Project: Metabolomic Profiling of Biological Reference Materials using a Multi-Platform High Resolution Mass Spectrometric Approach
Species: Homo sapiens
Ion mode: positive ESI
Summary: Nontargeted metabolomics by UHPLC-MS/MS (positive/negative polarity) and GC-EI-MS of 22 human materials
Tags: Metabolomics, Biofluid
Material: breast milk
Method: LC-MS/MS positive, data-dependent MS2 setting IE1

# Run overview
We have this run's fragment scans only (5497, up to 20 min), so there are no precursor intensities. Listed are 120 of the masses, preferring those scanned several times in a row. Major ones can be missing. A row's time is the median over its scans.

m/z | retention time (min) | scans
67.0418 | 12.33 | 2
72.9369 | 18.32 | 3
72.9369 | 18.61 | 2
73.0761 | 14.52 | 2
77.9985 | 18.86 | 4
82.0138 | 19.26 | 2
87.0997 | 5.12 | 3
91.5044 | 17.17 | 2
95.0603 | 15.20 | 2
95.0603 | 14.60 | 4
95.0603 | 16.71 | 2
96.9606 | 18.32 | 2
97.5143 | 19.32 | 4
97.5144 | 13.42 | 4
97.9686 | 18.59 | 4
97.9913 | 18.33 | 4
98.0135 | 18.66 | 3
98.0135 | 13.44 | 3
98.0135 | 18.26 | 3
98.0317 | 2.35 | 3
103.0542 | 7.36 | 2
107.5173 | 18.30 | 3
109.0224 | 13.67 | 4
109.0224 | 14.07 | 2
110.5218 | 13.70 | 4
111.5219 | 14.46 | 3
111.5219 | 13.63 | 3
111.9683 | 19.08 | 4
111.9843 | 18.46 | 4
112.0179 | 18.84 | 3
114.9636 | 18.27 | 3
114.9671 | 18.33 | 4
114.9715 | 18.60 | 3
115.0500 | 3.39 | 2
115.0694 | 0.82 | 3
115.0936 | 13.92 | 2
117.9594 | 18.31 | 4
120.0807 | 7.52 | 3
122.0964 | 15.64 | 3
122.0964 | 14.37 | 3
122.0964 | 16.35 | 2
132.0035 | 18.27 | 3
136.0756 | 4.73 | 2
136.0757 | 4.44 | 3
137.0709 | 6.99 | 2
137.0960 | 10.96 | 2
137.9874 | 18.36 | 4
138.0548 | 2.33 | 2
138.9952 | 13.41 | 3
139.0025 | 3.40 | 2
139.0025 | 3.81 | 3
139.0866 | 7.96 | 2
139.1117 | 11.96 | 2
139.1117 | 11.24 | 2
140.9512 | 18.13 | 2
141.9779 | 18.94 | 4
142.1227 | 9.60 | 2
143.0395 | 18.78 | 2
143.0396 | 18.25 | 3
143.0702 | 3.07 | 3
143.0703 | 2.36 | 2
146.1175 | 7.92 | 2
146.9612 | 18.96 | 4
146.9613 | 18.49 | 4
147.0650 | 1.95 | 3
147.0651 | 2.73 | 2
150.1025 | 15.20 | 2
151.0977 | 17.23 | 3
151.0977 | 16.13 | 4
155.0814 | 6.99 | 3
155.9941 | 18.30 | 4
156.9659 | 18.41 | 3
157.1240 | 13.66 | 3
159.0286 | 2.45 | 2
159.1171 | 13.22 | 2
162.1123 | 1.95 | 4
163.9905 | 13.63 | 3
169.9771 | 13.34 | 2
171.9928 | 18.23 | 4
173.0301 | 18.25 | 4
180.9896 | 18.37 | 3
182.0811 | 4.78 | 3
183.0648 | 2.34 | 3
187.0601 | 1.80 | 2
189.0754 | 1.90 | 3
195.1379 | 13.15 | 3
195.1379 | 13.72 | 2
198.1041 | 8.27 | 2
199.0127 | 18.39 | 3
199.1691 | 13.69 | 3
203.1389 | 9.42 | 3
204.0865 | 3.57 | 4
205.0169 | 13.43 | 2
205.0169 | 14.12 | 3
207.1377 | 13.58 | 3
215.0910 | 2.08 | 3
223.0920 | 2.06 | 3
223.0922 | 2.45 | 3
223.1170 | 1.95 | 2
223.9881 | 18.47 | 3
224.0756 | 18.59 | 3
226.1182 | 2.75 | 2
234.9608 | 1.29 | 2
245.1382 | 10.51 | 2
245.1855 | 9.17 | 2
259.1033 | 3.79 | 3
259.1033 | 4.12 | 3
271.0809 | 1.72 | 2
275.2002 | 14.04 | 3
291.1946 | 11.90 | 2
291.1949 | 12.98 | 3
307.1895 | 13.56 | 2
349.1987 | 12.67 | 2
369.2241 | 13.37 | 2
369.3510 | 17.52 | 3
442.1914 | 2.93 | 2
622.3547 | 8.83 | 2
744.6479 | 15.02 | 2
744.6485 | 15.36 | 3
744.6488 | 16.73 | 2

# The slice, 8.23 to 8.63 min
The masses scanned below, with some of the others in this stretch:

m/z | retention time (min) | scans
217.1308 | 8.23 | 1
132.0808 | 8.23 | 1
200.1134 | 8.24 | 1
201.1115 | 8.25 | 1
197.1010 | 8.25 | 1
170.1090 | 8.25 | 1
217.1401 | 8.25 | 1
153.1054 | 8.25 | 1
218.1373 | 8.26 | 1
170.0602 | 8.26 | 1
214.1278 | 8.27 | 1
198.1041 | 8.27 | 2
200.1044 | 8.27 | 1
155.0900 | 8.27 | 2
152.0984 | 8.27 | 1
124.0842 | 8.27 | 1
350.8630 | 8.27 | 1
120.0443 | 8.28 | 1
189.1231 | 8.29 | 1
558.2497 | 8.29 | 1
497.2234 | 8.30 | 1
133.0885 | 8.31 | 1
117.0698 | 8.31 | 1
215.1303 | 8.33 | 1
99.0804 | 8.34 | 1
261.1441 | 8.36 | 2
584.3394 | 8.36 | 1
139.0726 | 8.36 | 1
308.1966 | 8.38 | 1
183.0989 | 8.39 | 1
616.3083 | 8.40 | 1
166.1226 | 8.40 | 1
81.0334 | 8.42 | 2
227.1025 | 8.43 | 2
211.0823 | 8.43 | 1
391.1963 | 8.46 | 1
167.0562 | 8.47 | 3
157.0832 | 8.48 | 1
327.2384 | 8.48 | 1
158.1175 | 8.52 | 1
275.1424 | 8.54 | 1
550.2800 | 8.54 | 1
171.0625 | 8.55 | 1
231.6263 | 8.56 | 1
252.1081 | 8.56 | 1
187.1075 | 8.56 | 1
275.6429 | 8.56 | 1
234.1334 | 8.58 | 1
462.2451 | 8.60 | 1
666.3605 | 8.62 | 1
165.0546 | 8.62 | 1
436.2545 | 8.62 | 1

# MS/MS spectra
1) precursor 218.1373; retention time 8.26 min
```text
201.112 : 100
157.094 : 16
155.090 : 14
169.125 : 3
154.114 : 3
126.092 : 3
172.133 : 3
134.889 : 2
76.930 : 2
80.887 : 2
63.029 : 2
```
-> Neutral losses: NH3 to 201.112. Formula: undetermined. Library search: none.

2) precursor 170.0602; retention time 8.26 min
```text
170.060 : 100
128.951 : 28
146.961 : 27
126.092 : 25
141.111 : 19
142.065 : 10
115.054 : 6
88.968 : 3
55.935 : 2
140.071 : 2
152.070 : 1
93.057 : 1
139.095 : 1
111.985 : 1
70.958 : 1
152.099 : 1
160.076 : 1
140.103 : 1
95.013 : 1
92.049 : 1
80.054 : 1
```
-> Composition C11H8NO+; not identified further.

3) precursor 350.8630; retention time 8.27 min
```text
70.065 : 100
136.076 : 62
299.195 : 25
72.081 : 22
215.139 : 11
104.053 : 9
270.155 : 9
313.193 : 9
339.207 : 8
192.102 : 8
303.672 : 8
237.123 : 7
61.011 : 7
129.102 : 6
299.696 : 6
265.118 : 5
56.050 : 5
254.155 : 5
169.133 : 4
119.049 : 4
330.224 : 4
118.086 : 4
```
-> Low-mass fragments fit 136.076 C8H10NO+, 129.102 C6H13N2O+, 72.081 C4H10N+, 70.065 C4H8N+, 56.050 C3H6N+. Possible markers: 136.076 (tyrosine immonium), 70.065 (proline immonium). Formula: undetermined. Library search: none.

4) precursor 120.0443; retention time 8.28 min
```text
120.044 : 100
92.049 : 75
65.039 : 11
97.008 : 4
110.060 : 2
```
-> [M+H-H2O]+ of C7H7NO2; probably 2-Aminobenzoic acid, Nc1ccccc1C(=O)O or a near isomer. (p = 0.74).
Chance of each structure for C7H7NO2 [M+H-H2O]+: 2-Aminobenzoic acid, Nc1ccccc1C(=O)O (0.46); other (0.54)
Annotated peaks: 65.039: C5H5+; 92.049: C6H6N+; 120.044: precursor

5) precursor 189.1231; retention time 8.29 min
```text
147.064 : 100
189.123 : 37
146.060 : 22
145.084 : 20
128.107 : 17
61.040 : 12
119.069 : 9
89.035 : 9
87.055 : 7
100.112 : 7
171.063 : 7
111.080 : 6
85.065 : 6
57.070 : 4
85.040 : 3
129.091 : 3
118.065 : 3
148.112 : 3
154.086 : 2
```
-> Reads as siloxane background ion. (p = 0.95)

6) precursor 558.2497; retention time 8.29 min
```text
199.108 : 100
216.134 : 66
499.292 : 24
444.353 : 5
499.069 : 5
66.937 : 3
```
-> Formula candidates: C21H40N3O14+ 0.22. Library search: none.

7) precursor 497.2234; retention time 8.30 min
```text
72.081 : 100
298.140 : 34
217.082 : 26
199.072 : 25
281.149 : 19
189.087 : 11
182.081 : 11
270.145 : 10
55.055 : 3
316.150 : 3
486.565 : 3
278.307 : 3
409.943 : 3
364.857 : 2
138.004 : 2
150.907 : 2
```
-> Low-mass fragments fit 72.081 C4H10N+. Formula candidates: C22H33N4O9+ 0.19. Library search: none.

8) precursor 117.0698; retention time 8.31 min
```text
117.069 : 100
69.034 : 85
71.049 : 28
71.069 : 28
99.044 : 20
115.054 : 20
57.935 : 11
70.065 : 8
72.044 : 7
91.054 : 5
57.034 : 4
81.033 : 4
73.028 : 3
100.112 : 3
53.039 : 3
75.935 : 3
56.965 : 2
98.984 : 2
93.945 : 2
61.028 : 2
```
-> Composition C9H9+; not identified further. A better scan would help confirm this. Some main peaks are unassigned, so the spectrum may be mixed.

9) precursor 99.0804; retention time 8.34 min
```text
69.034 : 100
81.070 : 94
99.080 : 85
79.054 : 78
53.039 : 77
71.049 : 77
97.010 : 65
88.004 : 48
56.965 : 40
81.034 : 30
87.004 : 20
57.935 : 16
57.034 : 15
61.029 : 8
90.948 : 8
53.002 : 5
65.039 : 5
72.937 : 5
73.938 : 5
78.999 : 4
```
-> C6H11O+; most likely C6H10O as [M+H]+. No structure assigned. (p = 0.94).
Chance of each structure for C6H10O [M+H]+: Cyclohexanone, O=C1CCCCC1 (0.16); 2,4-hexadien-1-ol, CC=CC=CCO (0.13); 2,4-dimethylcyclobut-2-en-1-ol, CC1=CC(C)C1O (0.04); other (0.67)
Annotated peaks: 53.039: C4H5+; 57.034: C3H5O+; 65.039: C5H5+; 69.034: C4H5O+; 71.049: C4H7O+; 81.070: C6H9+; 99.080: precursor

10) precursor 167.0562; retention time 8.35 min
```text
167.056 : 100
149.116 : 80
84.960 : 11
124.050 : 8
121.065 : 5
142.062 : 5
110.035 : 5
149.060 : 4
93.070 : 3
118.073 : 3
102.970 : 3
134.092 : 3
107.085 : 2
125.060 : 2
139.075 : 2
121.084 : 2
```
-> Best ion formula, uncertain: C6H7N4O2+. A better scan would help confirm this.

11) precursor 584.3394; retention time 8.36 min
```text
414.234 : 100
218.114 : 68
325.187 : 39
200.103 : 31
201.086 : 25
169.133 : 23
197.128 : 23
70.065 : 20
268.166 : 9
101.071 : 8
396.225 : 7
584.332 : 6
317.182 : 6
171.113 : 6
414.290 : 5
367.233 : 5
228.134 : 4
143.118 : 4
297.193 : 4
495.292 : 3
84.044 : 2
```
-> C26H46N7O8+; most likely C26H45N7O8 as [M+H]+. No structure assigned. (p = 0.97).
Annotated peaks: 70.065: C4H8N+; 101.071: C4H9N2O+; 169.133: C9H17N2O+; 171.113: C8H15N2O2+; 197.128: C10H17N2O2+; 200.103: C8H14N3O3+; 201.086: C8H13N2O4+; 218.114: C8H16N3O4+; 228.134: C10H18N3O3+; 268.166: C13H22N3O3+; 317.182: C13H25N4O5+; 396.225: C18H30N5O5+; 414.234: C18H32N5O6+

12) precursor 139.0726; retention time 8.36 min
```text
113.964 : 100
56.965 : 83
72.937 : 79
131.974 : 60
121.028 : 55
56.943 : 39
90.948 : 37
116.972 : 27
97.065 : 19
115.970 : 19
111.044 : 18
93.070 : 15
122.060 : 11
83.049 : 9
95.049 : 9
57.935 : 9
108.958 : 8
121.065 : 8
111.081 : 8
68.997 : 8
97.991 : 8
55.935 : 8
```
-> Best ion formula, uncertain: C6H12NaO2+. Another ion of the same compound would help confirm this. Some main peaks are unassigned, so the spectrum may be mixed.

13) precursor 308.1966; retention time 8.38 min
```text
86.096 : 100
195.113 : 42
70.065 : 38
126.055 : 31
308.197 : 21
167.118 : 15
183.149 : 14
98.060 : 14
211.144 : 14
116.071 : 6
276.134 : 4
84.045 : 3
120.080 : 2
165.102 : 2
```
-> Composition C16H26N3O3+; not identified further. (p = 0.99).
Annotated peaks: 70.065: C4H8N+; 86.096: C5H12N+; 98.060: C5H8NO+; 116.071: C5H10NO2+; 126.055: C6H8NO2+; 167.118: C9H15N2O+; 183.149: C10H19N2O+; 195.113: C10H15N2O2+; 211.144: C11H19N2O2+; 308.197: precursor

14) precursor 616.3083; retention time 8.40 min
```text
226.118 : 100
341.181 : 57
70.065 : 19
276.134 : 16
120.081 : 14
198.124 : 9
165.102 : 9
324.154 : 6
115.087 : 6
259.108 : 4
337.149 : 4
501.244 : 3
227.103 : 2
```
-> Best ion formula, uncertain: C29H42N7O8+. (p = 0.69).
Chance of each structure for C29H41N7O8 [M+H]+: CCC(C)C1NC(=O)C(CCC(N)=O)NC(=O)C2CCCN2C(=O)C(Cc2ccc(O)cc2)NC(=O)CNC(=O)CNC1=O (in silico) (0.07); NC(=O)CCC(NC(=O)C1CCCN1)C(=O)NC(CCC(N)=O)C(=O)N1CCCC1C(=O)NC(Cc1ccccc1)C(=O)O (0.05); CCC(C)C1NC(=O)C(Cc2ccc(O)cc2)NC(=O)CNC(=O)C(CCC(N)=O)NC(=O)C2CCCN2C(=O)CNC1=O (in silico) (0.03); other (0.85)
Annotated peaks: 70.065: C4H8N+; 115.087: C5H11N2O+; 120.081: C8H10N+; 165.102: C9H13N2O+; 198.124: C9H16N3O2+; 226.118: C10H16N3O3+; 276.134: C14H18N3O3+; 341.181: C15H25N4O5+

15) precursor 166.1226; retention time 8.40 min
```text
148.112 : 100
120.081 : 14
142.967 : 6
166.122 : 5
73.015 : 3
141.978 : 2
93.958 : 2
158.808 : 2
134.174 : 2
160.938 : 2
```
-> Composition C10H16NO+; not identified further. (p = 1.00).
Annotated peaks: 120.081: C8H10N+; 148.112: C10H14N+; 166.122: precursor

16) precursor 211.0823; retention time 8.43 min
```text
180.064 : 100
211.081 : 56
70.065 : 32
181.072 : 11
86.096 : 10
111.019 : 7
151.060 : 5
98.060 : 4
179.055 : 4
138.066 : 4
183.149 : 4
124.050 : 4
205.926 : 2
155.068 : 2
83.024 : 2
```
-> C8H11N4O3+; most likely C8H10N4O3 as [M+H]+. No structure assigned. (p = 0.85).
Chance of each structure for C8H10N4O3 [M+H]+: COn1c(=O)c2c(ncn2C)n(C)c1=O (in silico) (0.15); 1-methoxy-3,8-dimethyl-7H-purine-2,6-dione, COn1c(=O)c2[nH]c(C)nc2n(C)c1=O (0.07); 6-methoxy-1,4-dimethylpyrazolo[4,5-d]pyrimidine-5,7-dione, COn1c(=O)c2c(cnn2C)n(C)c1=O (0.05); other (0.73)
Annotated peaks: 70.065: C4H8N+; 98.060: C5H8NO+; 111.019: C4H3N2O2+; 151.060: C6H7N4O+; 180.064: C7H8N4O2+•; 181.072: C7H9N4O2+; 211.081: precursor

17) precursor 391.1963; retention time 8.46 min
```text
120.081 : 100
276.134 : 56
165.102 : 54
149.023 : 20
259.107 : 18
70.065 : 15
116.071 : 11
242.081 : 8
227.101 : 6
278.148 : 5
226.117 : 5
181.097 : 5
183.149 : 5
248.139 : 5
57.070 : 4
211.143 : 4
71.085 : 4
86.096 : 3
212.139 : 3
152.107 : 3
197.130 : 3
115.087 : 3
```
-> Tentatively Phe-Gln-Pro, NC(=O)CCC(NC(=O)C(N)Cc1ccccc1)C(=O)N1CCCC1C(=O)O or a related isomer (C19H26N4O5, [M+H]+). (p = 0.65).
Annotated peaks: 57.070: C4H9+; 70.065: C4H8N+; 71.085: C5H11+; 116.071: C5H10NO2+; 120.081: C8H10N+; 149.023: C8H5O3+; 165.102: C9H13N2O+; 181.097: C9H13N2O2+; 183.149: C10H19N2O+; 211.143: C11H19N2O2+; 242.081: C14H12NO3+; 248.139: C13H18N3O2+; 259.107: C14H15N2O3+; 276.134: C14H18N3O3+

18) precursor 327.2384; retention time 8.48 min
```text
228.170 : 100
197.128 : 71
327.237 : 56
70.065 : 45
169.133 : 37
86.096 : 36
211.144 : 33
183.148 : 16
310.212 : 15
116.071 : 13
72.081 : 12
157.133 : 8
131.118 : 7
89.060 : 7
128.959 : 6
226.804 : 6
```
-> C16H31N4O3+; most likely C16H30N4O3 as [M+H]+. No structure assigned. (p = 1.00).
Chance of each structure for C16H30N4O3 [M+H]+: CCC(C)C(NC(=O)C1CCCN1C(=O)C(N)C(C)C)C(N)=O (in silico) (0.08); CC(C)CC(NC(=O)C1CCCN1C(=O)C(N)C(C)C)C(N)=O (in silico) (0.07); other (0.85)
Annotated peaks: 70.065: C4H8N+; 72.081: C4H10N+; 86.096: C5H12N+; 116.071: C5H10NO2+; 131.118: C6H15N2O+; 157.133: C8H17N2O+; 169.133: C9H17N2O+; 183.148: C10H19N2O+; 197.128: C10H17N2O2+; 211.144: C11H19N2O2+; 228.170: C11H22N3O2+; 310.212: C16H28N3O3+; 327.237: precursor

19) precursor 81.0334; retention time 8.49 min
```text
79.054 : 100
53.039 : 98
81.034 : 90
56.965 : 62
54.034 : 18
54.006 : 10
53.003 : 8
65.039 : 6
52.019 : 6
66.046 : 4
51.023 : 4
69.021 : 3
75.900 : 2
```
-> Composition C5H5O+; not identified further.

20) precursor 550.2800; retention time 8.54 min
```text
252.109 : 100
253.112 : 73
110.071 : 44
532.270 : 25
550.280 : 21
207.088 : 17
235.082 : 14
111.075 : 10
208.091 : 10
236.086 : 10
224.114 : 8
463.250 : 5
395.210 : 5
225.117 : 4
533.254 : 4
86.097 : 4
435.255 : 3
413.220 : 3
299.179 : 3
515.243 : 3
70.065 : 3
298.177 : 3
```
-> Neutral losses: H2O to 532.270. Low-mass fragments fit 110.071 C5H8N3+. Possible markers: 110.071 (histidine immonium). Formula candidates: C22H38F2N7O7+ 0.48. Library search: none.

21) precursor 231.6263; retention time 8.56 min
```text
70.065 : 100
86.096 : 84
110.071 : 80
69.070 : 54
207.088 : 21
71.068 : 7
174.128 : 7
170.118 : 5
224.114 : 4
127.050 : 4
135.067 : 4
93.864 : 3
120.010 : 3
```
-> Formula: undetermined. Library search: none.

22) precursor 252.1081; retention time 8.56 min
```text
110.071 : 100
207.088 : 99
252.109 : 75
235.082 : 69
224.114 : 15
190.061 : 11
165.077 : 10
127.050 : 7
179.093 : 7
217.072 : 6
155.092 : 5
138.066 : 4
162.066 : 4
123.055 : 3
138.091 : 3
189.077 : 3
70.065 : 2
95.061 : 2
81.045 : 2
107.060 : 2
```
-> C10H14N5O3+; most likely C10H13N5O3 as [M+H]+. No structure assigned. (p = 0.79).
Chance of each structure: NC(=O)CC1NC(=O)C(Cc2cnc[nH]2)NC1=O as [M+H]+ (in silico) (0.20); Asparaginyl-Histidine, NC(=O)CC(N)C(=O)NC(Cc1c[nH]cn1)C(=O)O as [M+H-H2O]+ (0.04); other (0.76)
Annotated peaks: 110.071: C5H8N3+; 127.050: C5H7N2O2+; 138.066: C6H8N3O+; 155.092: C6H11N4O+; 165.077: C7H9N4O+; 179.093: C8H11N4O+; 190.061: C9H8N3O2+; 207.088: C9H11N4O2+; 217.072: C10H9N4O2+; 224.114: C9H14N5O2+; 235.082: C10H11N4O3+; 252.109: precursor

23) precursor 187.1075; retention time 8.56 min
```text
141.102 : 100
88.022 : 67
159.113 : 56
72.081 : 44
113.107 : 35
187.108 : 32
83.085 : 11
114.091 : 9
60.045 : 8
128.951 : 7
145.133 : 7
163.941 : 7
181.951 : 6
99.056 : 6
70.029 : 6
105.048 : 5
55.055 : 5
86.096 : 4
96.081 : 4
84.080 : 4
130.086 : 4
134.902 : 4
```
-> C8H15N2O3+; most likely C8H14N2O3 as [M+H]+. No structure assigned. (p = 0.83).
Chance of each structure for C8H14N2O3 [M+H]+: 3-(hydroxymethyl)-6-propan-2-ylpiperazine-2,5-dione, CC(C)C1NC(=O)C(CO)NC1=O (0.41); 6-oxo-5-propan-2-ylpiperazine-2-carboxylic acid, CC(C)C1NCC(C(=O)O)NC1=O (0.04); other (0.55)
Annotated peaks: 55.055: C4H7+; 60.045: C2H6NO+; 70.029: C3H4NO+; 72.081: C4H10N+; 83.085: C6H11+; 86.096: C5H12N+; 96.081: C6H10N+; 99.056: C4H7N2O+; 113.107: C6H13N2+; 114.091: C6H12NO+; 141.102: C7H13N2O+; 159.113: C7H15N2O2+; 187.108: precursor

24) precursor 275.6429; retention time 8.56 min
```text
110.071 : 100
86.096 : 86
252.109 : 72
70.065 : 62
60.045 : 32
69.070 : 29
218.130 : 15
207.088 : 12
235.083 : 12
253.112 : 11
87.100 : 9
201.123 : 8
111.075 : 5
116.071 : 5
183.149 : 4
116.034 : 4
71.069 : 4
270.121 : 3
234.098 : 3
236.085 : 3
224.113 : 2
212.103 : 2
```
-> Low-mass fragments fit 70.065 C4H8N+, 69.070 C5H9+, 60.045 C2H6NO+. Possible markers: 70.065 (proline immonium). Formula: undetermined. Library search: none.

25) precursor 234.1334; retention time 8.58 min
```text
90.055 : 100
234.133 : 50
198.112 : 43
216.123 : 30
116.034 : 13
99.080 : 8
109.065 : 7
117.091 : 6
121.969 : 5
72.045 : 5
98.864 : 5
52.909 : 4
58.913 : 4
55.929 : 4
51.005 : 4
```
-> C10H20NO5+; most likely C10H19NO5 as [M+H]+. No structure assigned. (p = 0.97).
Chance of each structure for C10H19NO5 [M+H]+: CC(O)C(C)(C)C(O)C(=O)NCCC(=O)O (0.20); CCC(C)(CO)C(O)C(=O)NCCC(=O)O (in silico) (0.10); CC(C)(CCO)C(O)C(=O)NCCC(=O)O (0.03); other (0.67)
Annotated peaks: 72.045: C3H6NO+; 90.055: C3H8NO2+; 99.080: C6H11O+; 109.065: C7H9O+; 116.034: C4H6NO3+; 117.091: C6H13O2+; 198.112: C10H16NO3+; 216.123: C10H18NO4+; 234.133: precursor

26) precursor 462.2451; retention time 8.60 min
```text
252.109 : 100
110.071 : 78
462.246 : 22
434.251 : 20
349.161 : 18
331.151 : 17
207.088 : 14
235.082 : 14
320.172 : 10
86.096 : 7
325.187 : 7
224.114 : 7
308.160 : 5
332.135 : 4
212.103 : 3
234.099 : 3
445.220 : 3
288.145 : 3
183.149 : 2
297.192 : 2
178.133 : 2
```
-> C21H32N7O5+; most likely C21H31N7O5 as [M+H]+. No structure assigned. (p = 0.91).
Chance of each structure for C21H31N7O5 [M+H]+: CCC(C)C1NC(=O)C2CCCN2C(=O)C(CC(N)=O)NC(=O)C(Cc2cnc[nH]2)NC1=O (in silico) (0.12); other (0.88)
Annotated peaks: 86.096: C5H12N+; 110.071: C5H8N3+; 207.088: C9H11N4O2+; 224.114: C9H14N5O2+; 235.082: C10H11N4O3+; 252.109: C10H14N5O3+; 308.160: C15H22N3O4+; 320.172: C15H22N5O3+; 325.187: C15H25N4O4+; 331.151: C15H19N6O3+; 349.161: C15H21N6O4+; 434.251: C20H32N7O4+; 462.246: precursor

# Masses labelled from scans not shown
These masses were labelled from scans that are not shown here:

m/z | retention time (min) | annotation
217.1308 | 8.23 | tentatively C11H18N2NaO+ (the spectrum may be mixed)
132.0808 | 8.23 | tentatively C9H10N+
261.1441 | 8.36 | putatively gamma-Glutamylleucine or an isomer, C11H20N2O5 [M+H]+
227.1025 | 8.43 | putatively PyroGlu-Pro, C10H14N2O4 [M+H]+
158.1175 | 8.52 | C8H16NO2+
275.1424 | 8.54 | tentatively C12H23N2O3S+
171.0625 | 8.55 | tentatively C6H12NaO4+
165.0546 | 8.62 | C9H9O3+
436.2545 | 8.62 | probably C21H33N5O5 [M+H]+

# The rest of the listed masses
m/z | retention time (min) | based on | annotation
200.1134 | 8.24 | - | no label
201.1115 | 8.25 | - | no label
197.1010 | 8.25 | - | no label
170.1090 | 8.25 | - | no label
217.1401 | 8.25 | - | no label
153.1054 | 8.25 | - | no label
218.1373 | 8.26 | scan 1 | no label
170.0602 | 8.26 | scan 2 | probably C11H8NO+
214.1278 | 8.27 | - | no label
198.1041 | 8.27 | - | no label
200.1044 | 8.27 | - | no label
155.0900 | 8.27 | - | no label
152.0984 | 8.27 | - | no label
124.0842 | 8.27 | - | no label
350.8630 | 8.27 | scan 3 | no label
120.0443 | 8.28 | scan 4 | likely 2-Aminobenzoic acid or an isomer, C7H7NO2 [M+H-H2O]+
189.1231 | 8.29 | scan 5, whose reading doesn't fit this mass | no label
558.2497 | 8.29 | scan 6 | no label
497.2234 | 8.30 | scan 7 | no label
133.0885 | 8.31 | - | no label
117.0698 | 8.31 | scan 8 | probably C9H9+ (the spectrum may be mixed)
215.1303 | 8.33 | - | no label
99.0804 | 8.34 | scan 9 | probably C6H10O [M+H]+
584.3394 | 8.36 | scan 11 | probably C26H45N7O8 [M+H]+
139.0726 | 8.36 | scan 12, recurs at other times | tentatively C6H12NaO2+ (the spectrum may be mixed) (perhaps background, or a peak's tail)
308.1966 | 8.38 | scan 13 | C16H26N3O3+
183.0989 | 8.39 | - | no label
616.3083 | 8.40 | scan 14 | tentatively C29H42N7O8+
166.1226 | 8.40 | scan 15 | C10H16NO+
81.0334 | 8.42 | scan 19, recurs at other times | probably C5H5O+ (perhaps background, or a peak's tail)
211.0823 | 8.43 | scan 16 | probably C8H10N4O3 [M+H]+
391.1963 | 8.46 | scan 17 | tentatively Phe-Gln-Pro or an isomer, C19H26N4O5 [M+H]+
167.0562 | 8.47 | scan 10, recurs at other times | tentatively C6H7N4O2+ (perhaps background, or a peak's tail)
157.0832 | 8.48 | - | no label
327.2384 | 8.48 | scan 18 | probably C16H30N4O3 [M+H]+
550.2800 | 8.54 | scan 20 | no label
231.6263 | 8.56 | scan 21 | no label
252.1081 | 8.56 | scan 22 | probably C10H13N5O3 [M+H]+
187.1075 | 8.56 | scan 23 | probably C8H14N2O3 [M+H]+
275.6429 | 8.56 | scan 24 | no label
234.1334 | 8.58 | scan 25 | probably C10H19NO5 [M+H]+
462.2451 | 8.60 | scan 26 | probably C21H31N7O5 [M+H]+
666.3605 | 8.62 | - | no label